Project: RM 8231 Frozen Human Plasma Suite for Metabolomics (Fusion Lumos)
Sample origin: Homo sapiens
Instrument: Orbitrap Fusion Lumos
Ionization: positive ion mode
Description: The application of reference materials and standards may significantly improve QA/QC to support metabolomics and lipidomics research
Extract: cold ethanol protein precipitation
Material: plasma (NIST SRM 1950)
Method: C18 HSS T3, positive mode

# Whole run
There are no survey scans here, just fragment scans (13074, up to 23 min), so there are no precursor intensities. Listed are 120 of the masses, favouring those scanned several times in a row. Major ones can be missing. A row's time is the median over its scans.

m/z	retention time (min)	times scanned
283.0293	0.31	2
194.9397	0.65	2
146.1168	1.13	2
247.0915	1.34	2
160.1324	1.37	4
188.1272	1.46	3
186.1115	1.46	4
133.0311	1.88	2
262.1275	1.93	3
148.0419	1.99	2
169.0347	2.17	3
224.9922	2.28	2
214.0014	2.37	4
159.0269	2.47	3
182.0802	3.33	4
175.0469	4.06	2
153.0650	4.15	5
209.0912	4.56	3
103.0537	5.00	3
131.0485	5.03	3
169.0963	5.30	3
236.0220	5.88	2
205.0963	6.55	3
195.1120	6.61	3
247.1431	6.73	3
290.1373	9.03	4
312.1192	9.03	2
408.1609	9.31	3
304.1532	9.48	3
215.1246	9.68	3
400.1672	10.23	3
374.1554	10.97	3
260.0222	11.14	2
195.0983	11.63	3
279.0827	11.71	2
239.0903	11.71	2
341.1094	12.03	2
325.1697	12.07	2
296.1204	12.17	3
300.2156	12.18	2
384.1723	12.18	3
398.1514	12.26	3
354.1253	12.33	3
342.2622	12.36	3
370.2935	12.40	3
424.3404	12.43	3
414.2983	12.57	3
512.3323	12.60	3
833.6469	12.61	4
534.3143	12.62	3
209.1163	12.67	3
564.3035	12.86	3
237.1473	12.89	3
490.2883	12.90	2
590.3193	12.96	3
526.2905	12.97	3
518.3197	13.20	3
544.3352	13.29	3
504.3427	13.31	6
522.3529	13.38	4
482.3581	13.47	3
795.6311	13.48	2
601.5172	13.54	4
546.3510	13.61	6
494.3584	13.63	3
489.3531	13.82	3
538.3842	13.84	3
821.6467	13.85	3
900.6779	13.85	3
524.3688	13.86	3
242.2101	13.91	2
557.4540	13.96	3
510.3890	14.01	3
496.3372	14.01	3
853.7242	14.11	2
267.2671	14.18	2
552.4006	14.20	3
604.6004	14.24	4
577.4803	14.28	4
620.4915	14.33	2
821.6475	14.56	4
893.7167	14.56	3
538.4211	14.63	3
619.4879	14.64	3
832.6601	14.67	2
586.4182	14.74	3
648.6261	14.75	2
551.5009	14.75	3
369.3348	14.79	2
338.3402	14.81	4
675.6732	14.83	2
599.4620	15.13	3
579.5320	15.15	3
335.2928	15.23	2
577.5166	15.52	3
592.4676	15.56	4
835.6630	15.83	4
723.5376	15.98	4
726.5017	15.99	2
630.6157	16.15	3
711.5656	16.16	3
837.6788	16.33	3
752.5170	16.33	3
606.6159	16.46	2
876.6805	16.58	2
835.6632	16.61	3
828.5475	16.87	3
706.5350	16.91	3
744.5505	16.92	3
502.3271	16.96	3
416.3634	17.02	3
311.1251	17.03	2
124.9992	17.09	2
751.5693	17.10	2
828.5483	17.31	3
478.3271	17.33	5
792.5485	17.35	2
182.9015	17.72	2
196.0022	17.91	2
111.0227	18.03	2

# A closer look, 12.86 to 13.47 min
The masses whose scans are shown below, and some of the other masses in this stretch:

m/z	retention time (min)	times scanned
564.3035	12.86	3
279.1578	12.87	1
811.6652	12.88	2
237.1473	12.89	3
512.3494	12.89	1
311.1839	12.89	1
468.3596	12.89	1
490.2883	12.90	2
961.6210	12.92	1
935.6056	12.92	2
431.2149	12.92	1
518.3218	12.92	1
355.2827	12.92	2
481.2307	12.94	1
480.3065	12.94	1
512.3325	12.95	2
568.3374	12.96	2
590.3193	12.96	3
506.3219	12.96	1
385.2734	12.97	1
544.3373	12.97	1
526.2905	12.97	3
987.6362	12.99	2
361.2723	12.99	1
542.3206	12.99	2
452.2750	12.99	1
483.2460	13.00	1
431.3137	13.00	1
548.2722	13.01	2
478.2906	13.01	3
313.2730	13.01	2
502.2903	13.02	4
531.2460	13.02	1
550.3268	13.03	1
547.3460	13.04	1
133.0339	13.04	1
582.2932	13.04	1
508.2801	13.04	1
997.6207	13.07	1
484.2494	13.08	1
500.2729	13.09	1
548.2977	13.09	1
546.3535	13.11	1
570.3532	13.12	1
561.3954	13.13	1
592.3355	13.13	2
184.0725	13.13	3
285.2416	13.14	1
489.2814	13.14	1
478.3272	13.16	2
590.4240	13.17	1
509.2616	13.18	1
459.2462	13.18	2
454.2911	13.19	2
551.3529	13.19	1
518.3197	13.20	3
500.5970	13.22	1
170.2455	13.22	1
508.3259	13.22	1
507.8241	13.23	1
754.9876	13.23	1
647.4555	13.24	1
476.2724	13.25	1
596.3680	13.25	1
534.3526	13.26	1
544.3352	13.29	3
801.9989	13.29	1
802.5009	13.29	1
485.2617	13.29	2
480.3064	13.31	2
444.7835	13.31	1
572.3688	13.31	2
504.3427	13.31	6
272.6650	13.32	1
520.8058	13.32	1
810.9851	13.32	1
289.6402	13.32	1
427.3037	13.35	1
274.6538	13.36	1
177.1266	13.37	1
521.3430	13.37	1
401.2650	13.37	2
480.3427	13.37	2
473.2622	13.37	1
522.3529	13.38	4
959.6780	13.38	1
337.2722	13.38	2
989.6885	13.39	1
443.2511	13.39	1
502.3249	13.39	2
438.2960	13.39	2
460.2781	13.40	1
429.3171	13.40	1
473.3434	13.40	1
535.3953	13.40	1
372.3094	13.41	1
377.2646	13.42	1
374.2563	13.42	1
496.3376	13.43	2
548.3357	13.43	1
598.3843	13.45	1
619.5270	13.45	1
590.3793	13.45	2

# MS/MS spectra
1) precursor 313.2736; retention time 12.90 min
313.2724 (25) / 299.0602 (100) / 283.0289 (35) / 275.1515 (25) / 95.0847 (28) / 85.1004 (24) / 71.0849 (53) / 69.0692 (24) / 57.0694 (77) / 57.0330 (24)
The ion is C19H37O3+. Likely class: Glycerolipids.
Assigned peaks: 57.0330: C3H5O+; 57.0694: C4H9+; 69.0692: C5H9+; 71.0849: C5H11+; 85.1004: C6H13+; 95.0847: C7H11+; 313.2724: C19H37O3+ precursor

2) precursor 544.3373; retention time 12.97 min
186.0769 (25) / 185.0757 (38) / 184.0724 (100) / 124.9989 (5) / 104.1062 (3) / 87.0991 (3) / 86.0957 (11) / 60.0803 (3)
lysophosphatidylcholine; LPC 20:4; C28H50NO7P; [M+H]+. Double-bond position and branching are not determined.
Assigned peaks: 86.0957: C5H12N+; 124.9989: C2H6O4P+; 184.0724: C5H15NO4P+

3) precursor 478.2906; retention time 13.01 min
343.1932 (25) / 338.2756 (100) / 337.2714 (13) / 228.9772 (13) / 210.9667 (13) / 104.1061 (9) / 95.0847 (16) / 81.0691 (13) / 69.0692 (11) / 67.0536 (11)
Ion formula probably C23H45NO7P+.

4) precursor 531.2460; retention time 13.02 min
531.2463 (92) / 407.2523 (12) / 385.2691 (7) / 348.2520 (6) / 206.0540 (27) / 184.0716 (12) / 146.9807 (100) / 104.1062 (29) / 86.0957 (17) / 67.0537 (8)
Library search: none. No formula scored well. Low-mass fragments fit 104.1062 C5H14NO+, 86.0957 C5H12N+, 67.0537 C5H7+. Commonly read as 104.1062 (choline), though other structures fit.

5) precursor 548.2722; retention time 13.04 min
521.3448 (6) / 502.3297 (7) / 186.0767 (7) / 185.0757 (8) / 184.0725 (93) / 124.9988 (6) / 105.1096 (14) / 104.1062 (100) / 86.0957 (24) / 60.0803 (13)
Ion formula probably C27H44NNaO7P+. A better scan would help confirm this.
Assigned peaks: 60.0803: C3H10N+; 86.0957: C5H12N+; 104.1062: C5H14NO+

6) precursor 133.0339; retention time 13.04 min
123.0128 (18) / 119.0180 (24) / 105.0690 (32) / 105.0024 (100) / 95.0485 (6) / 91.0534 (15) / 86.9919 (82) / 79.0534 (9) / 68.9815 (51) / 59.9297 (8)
Probably not a sample metabolite as such: magnesium adduct ion, MgC3H9O4+.

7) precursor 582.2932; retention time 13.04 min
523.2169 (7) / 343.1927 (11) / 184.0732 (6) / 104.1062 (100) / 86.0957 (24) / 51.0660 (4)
Comes out with scan 2, and together they fit one molecule, C28H50NO7P, as [M+H]+ there and [M+K]+ here. Likely the lipid LPC 20:4 (C28H50NO7P, [M+K]+).
Assigned peaks: 86.0957: C5H12N+; 104.1062: C5H14NO+; 523.2169: C25H41KO7P+ (loss of C3H9N)

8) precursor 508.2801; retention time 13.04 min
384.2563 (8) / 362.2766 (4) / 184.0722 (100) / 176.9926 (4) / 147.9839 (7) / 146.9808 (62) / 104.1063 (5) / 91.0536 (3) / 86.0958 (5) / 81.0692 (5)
Ion formula probably C27H43NO6P+. Another ion of the same compound would help confirm this.
Assigned peaks: 81.0692: C6H9+; 86.0958: C5H12N+; 104.1063: C5H14NO+; 184.0722: C5H15NO4P+

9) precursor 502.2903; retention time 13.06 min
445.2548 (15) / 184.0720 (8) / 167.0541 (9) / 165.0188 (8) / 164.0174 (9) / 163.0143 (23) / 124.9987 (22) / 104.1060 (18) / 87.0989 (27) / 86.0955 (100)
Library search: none. No formula scored well. Low-mass fragments fit 104.1060 C5H14NO+, 86.0955 C5H12N+. Commonly read as 104.1060 (choline), though other structures fit.

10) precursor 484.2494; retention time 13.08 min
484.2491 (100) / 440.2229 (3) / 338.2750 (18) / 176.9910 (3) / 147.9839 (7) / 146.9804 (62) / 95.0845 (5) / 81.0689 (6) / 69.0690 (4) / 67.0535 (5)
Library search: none. No formula scored well. Low-mass fragments fit 95.0845 C7H11+, 81.0689 C6H9+, 69.0690 C5H9+, 67.0535 C5H7+.

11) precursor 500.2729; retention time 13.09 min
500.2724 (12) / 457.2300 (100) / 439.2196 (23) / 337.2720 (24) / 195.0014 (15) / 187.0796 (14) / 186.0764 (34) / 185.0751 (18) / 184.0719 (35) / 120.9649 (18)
Lipid LPE 18:2 (C23H44NO7P, [M+Na]+); chains and positions are not fixed.
Assigned peaks: 195.0014: C3H9NaO6P+; 337.2720: C21H37O3+; 439.2196: C21H37NaO6P+ (loss of C2H7NO); 457.2300: C21H39NaO7P+ (loss of C2H5N); 500.2724: C23H44NNaO7P+ precursor

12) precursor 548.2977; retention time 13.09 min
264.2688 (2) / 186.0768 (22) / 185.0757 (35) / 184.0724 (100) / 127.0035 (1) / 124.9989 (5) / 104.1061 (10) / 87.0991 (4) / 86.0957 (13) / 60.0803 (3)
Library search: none. No formula scored well. Low-mass fragments fit 104.1061 C5H14NO+, 86.0957 C5H12N+.

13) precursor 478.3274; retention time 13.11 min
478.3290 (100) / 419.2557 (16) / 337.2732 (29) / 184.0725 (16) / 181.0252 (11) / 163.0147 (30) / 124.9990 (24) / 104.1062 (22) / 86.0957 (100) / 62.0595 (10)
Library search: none. Ranked ion formulas (unconfirmed): C24H49NO6P+, score 0.45. Low-mass fragments fit 104.1062 C5H14NO+, 86.0957 C5H12N+, 62.0595 C2H8NO+. Commonly read as 104.1062 (choline), though other structures fit.

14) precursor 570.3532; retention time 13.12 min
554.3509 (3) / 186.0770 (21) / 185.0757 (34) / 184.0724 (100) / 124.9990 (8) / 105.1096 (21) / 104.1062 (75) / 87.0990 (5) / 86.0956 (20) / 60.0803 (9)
lysophosphatidylcholine; LPC 22:5; C30H52NO7P; [M+H]+. Double-bond position and branching are not determined.
Assigned peaks: 60.0803: C3H10N+; 86.0956: C5H12N+; 104.1062: C5H14NO+; 124.9990: C2H6O4P+; 184.0724: C5H15NO4P+

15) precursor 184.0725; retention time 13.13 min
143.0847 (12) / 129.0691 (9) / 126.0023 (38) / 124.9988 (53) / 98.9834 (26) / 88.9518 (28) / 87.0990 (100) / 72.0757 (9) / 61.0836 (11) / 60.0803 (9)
The ion is C5H15NO4P+. Possibly formed in the source. Some main peaks are unassigned, so the spectrum may be mixed.

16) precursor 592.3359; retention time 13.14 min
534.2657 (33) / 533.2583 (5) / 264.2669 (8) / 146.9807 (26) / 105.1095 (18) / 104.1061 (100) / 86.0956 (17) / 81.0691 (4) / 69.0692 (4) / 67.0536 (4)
Appears at about the same time as scan 14, and the two masses fit one molecule, C30H52NO7P, as [M+H]+ there and [M+Na]+ here. The ion is then C30H52NNaO7P+.
Assigned peaks: 67.0536: C5H7+; 86.0956: C5H12N+; 104.1061: C5H14NO+; 146.9807: C2H5NaO4P+; 264.2669: C18H34N+; 533.2583: C27H43NaO7P+ (loss of C3H9N)

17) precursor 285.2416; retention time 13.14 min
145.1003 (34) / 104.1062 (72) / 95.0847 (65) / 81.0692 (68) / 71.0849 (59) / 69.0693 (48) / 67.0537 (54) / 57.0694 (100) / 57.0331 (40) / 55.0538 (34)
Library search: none. No formula scored well. Low-mass fragments fit 95.0847 C7H11+, 81.0692 C6H9+, 71.0849 C5H11+, 69.0693 C5H9+, 67.0537 C5H7+, 57.0694 C4H9+, 57.0331 C3H5O+, 55.0538 C4H7+.

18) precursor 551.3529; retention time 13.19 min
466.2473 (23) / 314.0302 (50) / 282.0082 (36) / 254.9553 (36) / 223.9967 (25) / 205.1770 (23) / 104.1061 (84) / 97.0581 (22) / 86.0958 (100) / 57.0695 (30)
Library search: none. No formula scored well. Low-mass fragments fit 104.1061 C5H14NO+, 86.0958 C5H12N+, 57.0695 C4H9+. Commonly read as 104.1061 (choline), 86.0958 (leucine or isoleucine immonium), though other structures fit.

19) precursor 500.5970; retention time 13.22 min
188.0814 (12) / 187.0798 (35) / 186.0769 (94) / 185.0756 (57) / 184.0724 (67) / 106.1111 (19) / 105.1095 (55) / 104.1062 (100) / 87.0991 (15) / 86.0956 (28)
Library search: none. No formula scored well. Low-mass fragments fit 104.1062 C5H14NO+, 86.0956 C5H12N+. Commonly read as 104.1062 (choline), though other structures fit.

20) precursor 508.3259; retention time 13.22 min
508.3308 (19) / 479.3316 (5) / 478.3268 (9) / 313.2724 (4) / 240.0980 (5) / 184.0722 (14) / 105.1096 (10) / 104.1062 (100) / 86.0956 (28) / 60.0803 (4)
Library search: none. No formula scored well. Low-mass fragments fit 104.1062 C5H14NO+, 86.0956 C5H12N+. Commonly read as 104.1062 (choline), though other structures fit.

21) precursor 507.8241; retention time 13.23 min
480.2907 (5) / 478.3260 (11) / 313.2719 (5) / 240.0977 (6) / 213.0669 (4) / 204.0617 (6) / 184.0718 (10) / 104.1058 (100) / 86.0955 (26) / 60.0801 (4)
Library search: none. No formula scored well. Low-mass fragments fit 104.1058 C5H14NO+, 86.0955 C5H12N+. Commonly read as 104.1058 (choline), though other structures fit.

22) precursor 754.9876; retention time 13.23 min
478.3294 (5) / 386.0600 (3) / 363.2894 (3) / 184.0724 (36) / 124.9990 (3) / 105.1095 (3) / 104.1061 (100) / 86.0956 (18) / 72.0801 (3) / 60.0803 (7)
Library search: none. No formula scored well. Low-mass fragments fit 104.1061 C5H14NO+, 86.0956 C5H12N+, 60.0803 C3H10N+. Commonly read as 104.1061 (choline), though other structures fit.

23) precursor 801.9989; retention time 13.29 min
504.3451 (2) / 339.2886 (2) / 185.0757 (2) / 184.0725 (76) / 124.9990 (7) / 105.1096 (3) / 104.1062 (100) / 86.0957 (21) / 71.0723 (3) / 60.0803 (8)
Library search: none. No formula scored well. Low-mass fragments fit 104.1062 C5H14NO+, 86.0957 C5H12N+, 60.0803 C3H10N+. Commonly read as 104.1062 (choline), though other structures fit.

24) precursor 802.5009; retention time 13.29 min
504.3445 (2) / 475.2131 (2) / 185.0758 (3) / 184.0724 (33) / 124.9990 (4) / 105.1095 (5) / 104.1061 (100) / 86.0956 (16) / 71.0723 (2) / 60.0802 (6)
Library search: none. No formula scored well. Low-mass fragments fit 104.1061 C5H14NO+, 86.0956 C5H12N+, 60.0802 C3H10N+. Commonly read as 104.1061 (choline), though other structures fit.

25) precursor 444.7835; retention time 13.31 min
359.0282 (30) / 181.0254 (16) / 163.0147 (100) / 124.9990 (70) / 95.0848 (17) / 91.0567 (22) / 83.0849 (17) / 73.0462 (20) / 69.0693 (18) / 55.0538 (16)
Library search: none. No formula scored well. Low-mass fragments fit 95.0848 C7H11+, 83.0849 C6H11+, 69.0693 C5H9+, 55.0538 C4H7+.

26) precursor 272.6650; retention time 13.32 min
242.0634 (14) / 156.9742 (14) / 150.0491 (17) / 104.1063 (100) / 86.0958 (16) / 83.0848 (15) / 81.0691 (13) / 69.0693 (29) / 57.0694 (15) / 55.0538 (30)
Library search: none. No formula scored well. Low-mass fragments fit 69.0693 C5H9+, 57.0694 C4H9+, 55.0538 C4H7+.

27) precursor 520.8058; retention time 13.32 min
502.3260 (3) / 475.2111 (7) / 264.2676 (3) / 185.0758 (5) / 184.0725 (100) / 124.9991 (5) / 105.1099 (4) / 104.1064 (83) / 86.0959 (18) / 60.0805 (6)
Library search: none. No formula scored well. Low-mass fragments fit 104.1064 C5H14NO+, 86.0959 C5H12N+, 60.0805 C3H10N+. Commonly read as 104.1064 (choline), though other structures fit.

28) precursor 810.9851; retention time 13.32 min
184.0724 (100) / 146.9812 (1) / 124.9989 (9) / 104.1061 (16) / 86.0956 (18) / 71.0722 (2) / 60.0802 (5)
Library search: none. No formula scored well. Low-mass fragments fit 104.1061 C5H14NO+, 86.0956 C5H12N+. Commonly read as 104.1061 (choline), though other structures fit.

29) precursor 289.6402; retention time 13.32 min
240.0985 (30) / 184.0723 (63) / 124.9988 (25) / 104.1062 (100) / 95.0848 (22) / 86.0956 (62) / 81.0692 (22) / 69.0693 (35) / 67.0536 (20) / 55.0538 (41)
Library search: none. No formula scored well. Low-mass fragments fit 86.0956 C5H12N+, 81.0692 C6H9+, 69.0693 C5H9+, 67.0536 C5H7+, 55.0538 C4H7+.

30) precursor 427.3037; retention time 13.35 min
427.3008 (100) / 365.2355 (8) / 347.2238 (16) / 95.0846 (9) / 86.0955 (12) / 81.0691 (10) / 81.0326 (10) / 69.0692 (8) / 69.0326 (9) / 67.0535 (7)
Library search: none. No formula scored well. Low-mass fragments fit 95.0846 C7H11+, 86.0955 C5H12N+, 81.0691 C6H9+, 81.0326 C5H5O+, 69.0692 C5H9+, 69.0326 C4H5O+, 67.0535 C5H7+. Commonly read as 86.0955 (leucine or isoleucine immonium), though other structures fit.

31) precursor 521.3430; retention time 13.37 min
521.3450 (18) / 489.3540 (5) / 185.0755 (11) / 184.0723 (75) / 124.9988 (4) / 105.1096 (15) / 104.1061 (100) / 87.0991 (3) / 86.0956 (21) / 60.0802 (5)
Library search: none. No formula scored well. Low-mass fragments fit 104.1061 C5H14NO+, 86.0956 C5H12N+, 60.0802 C3H10N+. Commonly read as 104.1061 (choline), though other structures fit.

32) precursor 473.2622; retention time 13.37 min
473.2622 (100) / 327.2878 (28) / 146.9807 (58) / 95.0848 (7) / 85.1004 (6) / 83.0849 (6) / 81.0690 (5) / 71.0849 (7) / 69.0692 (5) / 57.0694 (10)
Ion formula probably C22H43NaO7P+. Another ion of the same compound would help confirm this.
Assigned peaks: 57.0694: C4H9+; 69.0692: C5H9+; 71.0849: C5H11+; 81.0690: C6H9+; 83.0849: C6H11+; 85.1004: C6H13+; 95.0848: C7H11+; 146.9807: C2H5NaO4P+; 327.2878: C20H39O3+; 473.2622: C22H43NaO7P+ precursor

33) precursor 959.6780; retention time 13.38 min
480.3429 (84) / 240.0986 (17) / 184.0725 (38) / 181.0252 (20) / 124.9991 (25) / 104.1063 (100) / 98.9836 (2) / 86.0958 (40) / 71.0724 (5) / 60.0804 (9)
Ion formula probably C48H101N2O12P2+.
Assigned peaks: 60.0804: C3H10N+; 86.0958: C5H12N+; 104.1063: C5H14NO+; 124.9991: C2H6O4P+; 181.0252: C5H10O5P+; 184.0725: C5H15NO4P+; 240.0986: C8H19NO5P+

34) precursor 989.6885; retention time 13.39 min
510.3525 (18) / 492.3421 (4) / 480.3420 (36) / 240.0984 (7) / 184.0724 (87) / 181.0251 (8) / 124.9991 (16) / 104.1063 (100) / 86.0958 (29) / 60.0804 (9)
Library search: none. No formula scored well. Low-mass fragments fit 104.1063 C5H14NO+, 86.0958 C5H12N+, 60.0804 C3H10N+. Commonly read as 104.1063 (choline), though other structures fit.

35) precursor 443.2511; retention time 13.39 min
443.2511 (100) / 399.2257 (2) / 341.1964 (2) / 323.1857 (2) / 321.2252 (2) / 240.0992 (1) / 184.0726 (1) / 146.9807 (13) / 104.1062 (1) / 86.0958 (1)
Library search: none. No formula scored well. Low-mass fragments fit 104.1062 C5H14NO+, 86.0958 C5H12N+.

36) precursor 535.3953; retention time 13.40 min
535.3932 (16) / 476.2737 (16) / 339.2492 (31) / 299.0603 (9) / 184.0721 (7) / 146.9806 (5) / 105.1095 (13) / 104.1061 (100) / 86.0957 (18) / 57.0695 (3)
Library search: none. No formula scored well. Low-mass fragments fit 104.1061 C5H14NO+, 86.0957 C5H12N+. Commonly read as 104.1061 (choline), though other structures fit.

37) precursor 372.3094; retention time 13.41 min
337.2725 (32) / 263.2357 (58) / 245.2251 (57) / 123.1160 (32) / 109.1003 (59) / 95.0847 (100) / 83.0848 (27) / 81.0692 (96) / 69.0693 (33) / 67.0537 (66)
Tentative: MG 18:2 (C21H38O4, [M+NH4]+).
Assigned peaks: 81.0692: C6H9+; 83.0848: C6H11+; 95.0847: C7H11+; 109.1003: C8H13+; 123.1160: C9H15+; 245.2251: C18H29+; 263.2357: C18H31O+

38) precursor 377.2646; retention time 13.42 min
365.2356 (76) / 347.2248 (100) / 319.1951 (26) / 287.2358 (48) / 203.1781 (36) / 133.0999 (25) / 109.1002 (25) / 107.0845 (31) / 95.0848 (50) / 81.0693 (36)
Appears at about the same time as scan 37, and the two masses fit one molecule, C21H38O4, as [M+NH4]+ there and [M+Na]+ here. That would make the ion C21H38NaO4+.
Assigned peaks: 81.0693: C6H9+; 95.0848: C7H11+; 107.0845: C8H11+; 109.1002: C8H13+; 133.0999: C10H13+; 203.1781: C15H23+; 287.2358: C20H31O+

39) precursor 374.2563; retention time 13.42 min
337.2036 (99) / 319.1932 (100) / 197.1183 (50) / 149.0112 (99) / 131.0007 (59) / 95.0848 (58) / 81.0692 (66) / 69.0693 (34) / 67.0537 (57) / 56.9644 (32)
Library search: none. No formula scored well. Low-mass fragments fit 95.0848 C7H11+, 81.0692 C6H9+, 69.0693 C5H9+, 67.0537 C5H7+.

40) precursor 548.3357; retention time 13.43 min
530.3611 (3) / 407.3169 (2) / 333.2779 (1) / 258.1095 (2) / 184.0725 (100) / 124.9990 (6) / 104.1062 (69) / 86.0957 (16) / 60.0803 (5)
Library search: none. No formula scored well. Low-mass fragments fit 104.1062 C5H14NO+, 86.0957 C5H12N+. Commonly read as 104.1062 (choline), though other structures fit.

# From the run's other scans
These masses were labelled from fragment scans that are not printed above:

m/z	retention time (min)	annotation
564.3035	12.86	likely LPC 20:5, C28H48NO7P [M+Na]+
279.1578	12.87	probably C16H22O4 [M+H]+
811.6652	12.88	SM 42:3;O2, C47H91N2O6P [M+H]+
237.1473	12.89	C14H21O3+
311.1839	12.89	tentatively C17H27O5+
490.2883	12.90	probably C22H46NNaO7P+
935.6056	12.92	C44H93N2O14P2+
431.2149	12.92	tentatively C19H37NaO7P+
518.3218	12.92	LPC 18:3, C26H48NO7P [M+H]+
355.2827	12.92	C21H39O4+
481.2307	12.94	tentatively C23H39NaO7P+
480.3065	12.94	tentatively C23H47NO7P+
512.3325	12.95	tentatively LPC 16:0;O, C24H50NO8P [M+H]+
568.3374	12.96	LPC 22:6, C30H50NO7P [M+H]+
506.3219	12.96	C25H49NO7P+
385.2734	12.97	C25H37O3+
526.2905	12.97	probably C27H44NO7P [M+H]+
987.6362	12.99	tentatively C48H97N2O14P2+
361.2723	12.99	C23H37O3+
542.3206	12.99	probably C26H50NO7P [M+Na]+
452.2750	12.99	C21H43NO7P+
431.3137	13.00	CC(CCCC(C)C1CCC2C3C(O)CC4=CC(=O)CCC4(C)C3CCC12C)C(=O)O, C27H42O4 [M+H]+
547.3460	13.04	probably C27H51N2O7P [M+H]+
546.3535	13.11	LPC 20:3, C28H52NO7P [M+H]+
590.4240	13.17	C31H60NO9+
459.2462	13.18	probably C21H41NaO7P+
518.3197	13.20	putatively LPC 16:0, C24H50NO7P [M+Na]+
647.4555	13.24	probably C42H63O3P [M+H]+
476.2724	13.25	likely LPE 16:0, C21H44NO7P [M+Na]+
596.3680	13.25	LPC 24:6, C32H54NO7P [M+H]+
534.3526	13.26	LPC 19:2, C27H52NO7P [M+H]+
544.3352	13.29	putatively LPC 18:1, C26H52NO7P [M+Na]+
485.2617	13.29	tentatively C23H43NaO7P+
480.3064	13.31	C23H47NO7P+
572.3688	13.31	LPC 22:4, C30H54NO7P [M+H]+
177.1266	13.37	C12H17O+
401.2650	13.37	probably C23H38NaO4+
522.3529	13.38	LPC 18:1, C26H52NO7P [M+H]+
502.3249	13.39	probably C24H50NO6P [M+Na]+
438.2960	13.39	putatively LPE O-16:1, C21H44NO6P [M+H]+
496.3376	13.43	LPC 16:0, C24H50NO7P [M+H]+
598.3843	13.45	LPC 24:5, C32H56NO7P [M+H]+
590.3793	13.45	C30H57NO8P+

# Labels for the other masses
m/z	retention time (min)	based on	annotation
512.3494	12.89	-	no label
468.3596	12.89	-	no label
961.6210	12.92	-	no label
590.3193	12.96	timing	probably [M+Na]+ of the molecule that gives 568.3374 (LPC 22:6)
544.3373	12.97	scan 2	LPC 20:4, C28H50NO7P [M+H]+
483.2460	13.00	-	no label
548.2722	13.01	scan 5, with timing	probably [M+Na]+ of the molecule that gives 526.2905 (C27H44NO7P)
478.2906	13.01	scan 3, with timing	probably [M+H]+ of the molecule that gives 500.2729 (LPE 18:2)
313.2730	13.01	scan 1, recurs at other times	C19H37O3+ (perhaps background, or a peak's tail)
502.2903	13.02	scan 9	no label
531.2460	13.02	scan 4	no label
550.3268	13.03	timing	probably [M+H-H2O]+ of the molecule that gives 568.3374 (LPC 22:6)
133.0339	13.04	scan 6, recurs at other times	probably a magnesium adduct ion (perhaps background, or a peak's tail)
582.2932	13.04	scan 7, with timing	probably [M+K]+ of the molecule that gives 544.3373 (LPC 20:4)
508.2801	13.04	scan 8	tentatively C27H43NO6P+
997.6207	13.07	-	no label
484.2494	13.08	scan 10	no label
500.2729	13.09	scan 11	LPE 18:2, C23H44NO7P [M+Na]+
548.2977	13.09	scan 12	no label
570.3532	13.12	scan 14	LPC 22:5, C30H52NO7P [M+H]+
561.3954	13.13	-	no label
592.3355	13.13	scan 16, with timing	probably [M+Na]+ of the molecule that gives 570.3532 (LPC 22:5)
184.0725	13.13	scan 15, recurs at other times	probably C5H15NO4P+ (the spectrum may be mixed) (perhaps background, or a peak's tail)
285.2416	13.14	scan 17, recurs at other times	no label (perhaps background, or a peak's tail)
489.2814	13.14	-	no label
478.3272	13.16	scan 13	no label
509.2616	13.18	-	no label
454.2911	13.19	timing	probably [M+H]+ of the molecule that gives 476.2724 (likely LPE 16:0)
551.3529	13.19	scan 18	no label
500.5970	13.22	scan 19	no label
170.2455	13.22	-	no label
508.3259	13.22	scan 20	no label
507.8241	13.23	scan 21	no label
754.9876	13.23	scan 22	no label
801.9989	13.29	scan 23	no label
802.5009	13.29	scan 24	no label
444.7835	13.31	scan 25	no label
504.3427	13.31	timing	probably [M+H-H2O]+ of the molecule that gives 522.3529 (LPC 18:1)
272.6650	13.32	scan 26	no label
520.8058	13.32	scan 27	no label
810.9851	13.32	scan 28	no label
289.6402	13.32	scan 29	no label
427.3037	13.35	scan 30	no label
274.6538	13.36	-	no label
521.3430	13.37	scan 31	no label
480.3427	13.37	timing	probably [M+H]+ of the molecule that gives 502.3249 (C24H50NO6P)
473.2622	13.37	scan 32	tentatively C22H43NaO7P+
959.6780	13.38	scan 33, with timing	probably [2M+H]+ of the molecule that gives 502.3249 (C24H50NO6P)
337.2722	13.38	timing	probably [M+H-H2O]+ of the molecule that gives 372.3094 (tentatively MG 18:2 or an isomer)
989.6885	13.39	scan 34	no label
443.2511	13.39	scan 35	no label
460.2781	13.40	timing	probably [M+Na]+ of the molecule that gives 438.2960 (putatively LPE O-16:1)
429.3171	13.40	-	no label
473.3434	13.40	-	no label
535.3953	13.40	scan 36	no label
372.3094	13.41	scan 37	tentatively MG 18:2 or an isomer, C21H38O4 [M+NH4]+
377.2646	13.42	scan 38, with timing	probably [M+Na]+ of the molecule that gives 372.3094 (tentatively MG 18:2 or an isomer)
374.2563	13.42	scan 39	no label
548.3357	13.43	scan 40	no label
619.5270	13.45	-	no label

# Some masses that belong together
- At 12.96 min, 3 masses probably come from one molecule, LPC 22:6 (C30H50NO7P): 568.3374 [M+H]+, 590.3193 [M+Na]+ and 550.3268 [M+H-H2O]+.
- At 12.97 min, 2 masses probably come from one molecule, LPC 20:4 (C28H50NO7P): 544.3373 [M+H]+ and 582.2932 [M+K]+.
- At 12.97 min, 2 masses probably come from one molecule, C27H44NO7P: 526.2905 [M+H]+ and 548.2722 [M+Na]+.
- At 13.09 min, 2 masses probably come from one molecule, LPE 18:2 (C23H44NO7P): 500.2729 [M+Na]+ and 478.2906 [M+H]+.
- At 13.12 min, 2 masses probably come from one molecule, LPC 22:5 (C30H52NO7P): 570.3532 [M+H]+ and 592.3355 [M+Na]+.
- At 13.25 min, 2 masses probably come from one molecule, likely LPE 16:0 (C21H44NO7P): 476.2724 [M+Na]+ and 454.2911 [M+H]+.
- At 13.38 min, 2 masses probably come from one molecule, LPC 18:1 (C26H52NO7P): 522.3529 [M+H]+ and 504.3427 [M+H-H2O]+.
- At 13.39 min, 3 masses probably come from one molecule, C24H50NO6P: 502.3249 [M+Na]+, 480.3427 [M+H]+ and 959.6780 [2M+H]+.
- At 13.39 min, 2 masses probably come from one molecule, putatively LPE O-16:1 (C21H44NO6P): 438.2960 [M+H]+ and 460.2781 [M+Na]+.
- At 13.41 min, 3 masses probably come from one molecule, tentatively MG 18:2 or an isomer (C21H38O4): 372.3094 [M+NH4]+, 377.2646 [M+Na]+ and 337.2722 [M+H-H2O]+.